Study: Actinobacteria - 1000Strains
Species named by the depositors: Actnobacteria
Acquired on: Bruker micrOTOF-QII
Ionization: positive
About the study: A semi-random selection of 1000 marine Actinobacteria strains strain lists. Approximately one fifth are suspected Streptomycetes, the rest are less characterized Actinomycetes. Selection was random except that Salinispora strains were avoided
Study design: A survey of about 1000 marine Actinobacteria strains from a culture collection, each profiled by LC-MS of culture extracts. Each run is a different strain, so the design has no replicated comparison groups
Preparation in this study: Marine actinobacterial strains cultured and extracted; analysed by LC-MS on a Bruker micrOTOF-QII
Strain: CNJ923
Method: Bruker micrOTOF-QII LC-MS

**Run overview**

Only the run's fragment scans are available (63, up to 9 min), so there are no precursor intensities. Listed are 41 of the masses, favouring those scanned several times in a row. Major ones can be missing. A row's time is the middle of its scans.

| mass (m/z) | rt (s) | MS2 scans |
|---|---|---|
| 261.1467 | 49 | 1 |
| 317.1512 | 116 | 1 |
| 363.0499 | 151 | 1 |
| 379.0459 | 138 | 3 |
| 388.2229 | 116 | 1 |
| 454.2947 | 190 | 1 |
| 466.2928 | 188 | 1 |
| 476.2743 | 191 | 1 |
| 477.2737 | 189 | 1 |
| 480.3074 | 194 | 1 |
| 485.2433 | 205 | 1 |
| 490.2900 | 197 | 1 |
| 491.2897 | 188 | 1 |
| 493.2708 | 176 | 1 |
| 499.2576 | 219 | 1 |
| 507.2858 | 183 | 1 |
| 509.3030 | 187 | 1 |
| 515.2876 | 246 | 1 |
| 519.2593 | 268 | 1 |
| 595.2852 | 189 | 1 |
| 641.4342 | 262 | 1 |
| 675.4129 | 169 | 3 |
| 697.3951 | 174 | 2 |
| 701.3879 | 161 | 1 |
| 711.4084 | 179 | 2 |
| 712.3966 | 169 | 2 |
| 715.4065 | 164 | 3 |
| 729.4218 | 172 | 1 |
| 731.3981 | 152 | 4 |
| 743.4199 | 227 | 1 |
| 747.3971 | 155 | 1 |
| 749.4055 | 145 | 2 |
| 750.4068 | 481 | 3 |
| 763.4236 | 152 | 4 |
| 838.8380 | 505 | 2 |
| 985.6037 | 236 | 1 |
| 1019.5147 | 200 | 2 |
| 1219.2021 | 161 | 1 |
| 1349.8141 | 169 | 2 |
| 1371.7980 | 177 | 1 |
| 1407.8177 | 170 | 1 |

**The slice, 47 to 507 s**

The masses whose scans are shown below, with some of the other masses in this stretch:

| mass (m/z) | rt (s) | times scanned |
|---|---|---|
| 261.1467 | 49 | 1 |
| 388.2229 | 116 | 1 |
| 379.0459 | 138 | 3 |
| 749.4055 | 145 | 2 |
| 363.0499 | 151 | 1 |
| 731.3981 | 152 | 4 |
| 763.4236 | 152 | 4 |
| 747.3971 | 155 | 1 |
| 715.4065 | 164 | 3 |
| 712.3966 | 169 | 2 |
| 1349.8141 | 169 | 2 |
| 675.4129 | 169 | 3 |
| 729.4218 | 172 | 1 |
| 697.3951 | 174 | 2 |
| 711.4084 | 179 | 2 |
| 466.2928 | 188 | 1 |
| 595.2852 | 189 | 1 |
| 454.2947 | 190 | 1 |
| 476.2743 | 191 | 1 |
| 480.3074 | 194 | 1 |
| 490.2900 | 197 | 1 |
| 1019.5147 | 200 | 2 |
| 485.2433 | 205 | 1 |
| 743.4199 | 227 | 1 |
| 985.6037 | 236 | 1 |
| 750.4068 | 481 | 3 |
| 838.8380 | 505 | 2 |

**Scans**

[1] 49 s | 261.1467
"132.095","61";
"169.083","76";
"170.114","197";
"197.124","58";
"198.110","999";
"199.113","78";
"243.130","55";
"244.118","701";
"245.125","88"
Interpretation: Best ion formula, uncertain: C11H21N2O5+.

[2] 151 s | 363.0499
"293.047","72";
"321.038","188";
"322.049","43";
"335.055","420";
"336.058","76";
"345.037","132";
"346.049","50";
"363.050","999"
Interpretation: Best ion formula, uncertain: C20H11O7+. Confidence 0.72.
Annotated peaks:
- 293.047 C17H9O5+ loss of C3H2O2
- 335.055 C19H11O6+ loss of CO
- 363.050 C20H11O7+ (precursor)

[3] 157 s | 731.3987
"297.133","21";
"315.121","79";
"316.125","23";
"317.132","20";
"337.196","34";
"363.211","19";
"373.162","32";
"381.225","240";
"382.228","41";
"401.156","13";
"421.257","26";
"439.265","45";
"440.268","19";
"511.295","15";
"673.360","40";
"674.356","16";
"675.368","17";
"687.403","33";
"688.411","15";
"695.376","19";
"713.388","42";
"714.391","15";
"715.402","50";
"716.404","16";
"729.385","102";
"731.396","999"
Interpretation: Best ion formula, uncertain: C38H60NaO12+. Confidence 0.72.
Annotated peaks:
- 687.403 C37H60NaO10+ loss of CO2
- 713.388 C38H58NaO11+ loss of H2O
- 731.396 C38H60NaO12+ (precursor)

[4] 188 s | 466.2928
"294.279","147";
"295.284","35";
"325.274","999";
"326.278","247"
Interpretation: Tentatively the lipid LPE 17:1 (C22H44NO7P, [M+H]+). Confidence 0.54.
Annotated peaks:
- 294.279 C19H36NO+
- 325.274 C20H37O3+

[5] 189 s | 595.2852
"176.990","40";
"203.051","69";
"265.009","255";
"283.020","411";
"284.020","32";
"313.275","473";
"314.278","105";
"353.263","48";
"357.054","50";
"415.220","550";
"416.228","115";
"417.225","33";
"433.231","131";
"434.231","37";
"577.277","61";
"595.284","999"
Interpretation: Likely the lipid LPI 16:0 (C25H49O12P, [M+Na]+). Confidence 0.83.
Annotated peaks:
- 313.275 C19H37O3+
- 357.054 C9H19NaO11P+
- 415.220 C19H37NaO6P+
- 433.231 C19H39NaO7P+
- 577.277 C25H47NaO11P+ loss of H2O
- 595.284 C25H49NaO12P+ (precursor)

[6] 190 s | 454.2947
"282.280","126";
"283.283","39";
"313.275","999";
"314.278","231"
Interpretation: Likely the lipid LPE 16:0 (C21H44NO7P, [M+H]+). Confidence 0.83.
Annotated peaks:
- 282.280 C18H36NO+
- 313.275 C19H37O3+

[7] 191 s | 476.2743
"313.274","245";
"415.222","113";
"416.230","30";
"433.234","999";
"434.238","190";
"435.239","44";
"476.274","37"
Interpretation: Comes out with scan 6, and the two masses fit one molecule, C21H44NO7P, as [M+H]+ there and [M+Na]+ here. Tentatively the lipid LPE 16:0 (C21H44NO7P, [M+Na]+). Confidence 0.61.
Annotated peaks:
- 313.274 C19H37O3+
- 415.222 C19H37NaO6P+ loss of C2H7NO
- 433.234 C19H39NaO7P+ loss of C2H5N
- 476.274 C21H44NNaO7P+ (precursor)

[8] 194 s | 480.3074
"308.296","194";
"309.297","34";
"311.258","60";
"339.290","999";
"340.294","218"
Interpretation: Ion C23H47NO7P+, likely [M+H]+ of C23H46NO7P; structure open. This scan alone may not settle the call. Confidence 0.70.
Annotated peaks:
- 308.296 C20H38NO+
- 311.258 C19H35O3+
- 339.290 C21H39O3+

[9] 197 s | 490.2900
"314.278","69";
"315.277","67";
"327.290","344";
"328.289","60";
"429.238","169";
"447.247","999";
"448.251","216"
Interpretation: Tentatively the lipid LPE 17:0 (C22H46NO7P, [M+Na]+). Confidence 0.52.
Annotated peaks:
- 327.290 C20H39O3+
- 429.238 C20H39NaO6P+ loss of C2H7NO
- 447.247 C20H41NaO7P+ loss of C2H5N

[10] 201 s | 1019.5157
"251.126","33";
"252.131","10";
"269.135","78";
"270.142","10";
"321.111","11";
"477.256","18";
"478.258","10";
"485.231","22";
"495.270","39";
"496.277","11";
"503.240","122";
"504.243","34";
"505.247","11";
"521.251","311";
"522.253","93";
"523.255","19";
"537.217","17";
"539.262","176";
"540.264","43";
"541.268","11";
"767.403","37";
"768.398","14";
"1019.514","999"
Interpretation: Best ion formula, uncertain: C58H76NaO14+.

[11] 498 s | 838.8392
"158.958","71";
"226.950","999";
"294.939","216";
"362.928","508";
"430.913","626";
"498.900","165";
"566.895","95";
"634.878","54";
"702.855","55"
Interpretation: Reads as salt cluster ion. Confidence 0.76.

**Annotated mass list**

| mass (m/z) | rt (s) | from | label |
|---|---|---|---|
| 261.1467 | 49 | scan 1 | tentatively C11H21N2O5+ |
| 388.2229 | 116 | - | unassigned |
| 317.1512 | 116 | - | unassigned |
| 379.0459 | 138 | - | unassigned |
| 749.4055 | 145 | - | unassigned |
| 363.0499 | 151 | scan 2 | tentatively C20H11O7+ |
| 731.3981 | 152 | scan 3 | tentatively C38H60NaO12+ |
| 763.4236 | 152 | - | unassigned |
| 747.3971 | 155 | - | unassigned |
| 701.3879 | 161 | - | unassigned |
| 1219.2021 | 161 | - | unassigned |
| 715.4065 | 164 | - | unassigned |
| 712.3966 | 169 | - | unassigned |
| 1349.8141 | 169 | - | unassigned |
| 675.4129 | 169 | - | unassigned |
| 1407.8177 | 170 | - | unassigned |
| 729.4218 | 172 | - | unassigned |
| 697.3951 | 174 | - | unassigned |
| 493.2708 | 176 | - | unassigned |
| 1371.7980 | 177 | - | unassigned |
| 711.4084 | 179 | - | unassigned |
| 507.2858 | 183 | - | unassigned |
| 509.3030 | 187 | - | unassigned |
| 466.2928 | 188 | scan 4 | tentatively LPE 17:1, C22H44NO7P [M+H]+ |
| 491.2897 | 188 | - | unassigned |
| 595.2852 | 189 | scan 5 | likely LPI 16:0, C25H49O12P [M+Na]+ |
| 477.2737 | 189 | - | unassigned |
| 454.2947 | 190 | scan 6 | likely LPE 16:0, C21H44NO7P [M+H]+ |
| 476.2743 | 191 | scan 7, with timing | probably [M+Na]+ of the molecule that gives 454.2947 (likely LPE 16:0) |
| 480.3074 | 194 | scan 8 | probably C23H46NO7P [M+H]+ |
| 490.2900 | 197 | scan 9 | tentatively LPE 17:0, C22H46NO7P [M+Na]+ |
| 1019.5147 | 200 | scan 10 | tentatively C58H76NaO14+ |
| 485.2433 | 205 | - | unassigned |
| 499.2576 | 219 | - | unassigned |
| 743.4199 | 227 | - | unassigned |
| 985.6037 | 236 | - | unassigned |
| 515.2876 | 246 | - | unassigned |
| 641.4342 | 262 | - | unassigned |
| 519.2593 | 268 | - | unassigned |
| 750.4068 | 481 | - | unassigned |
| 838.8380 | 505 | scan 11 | probably a salt cluster ion |

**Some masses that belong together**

- At 190 s, 2 masses probably come from one molecule, likely LPE 16:0 (C21H44NO7P): 454.2947 [M+H]+ and 476.2743 [M+Na]+.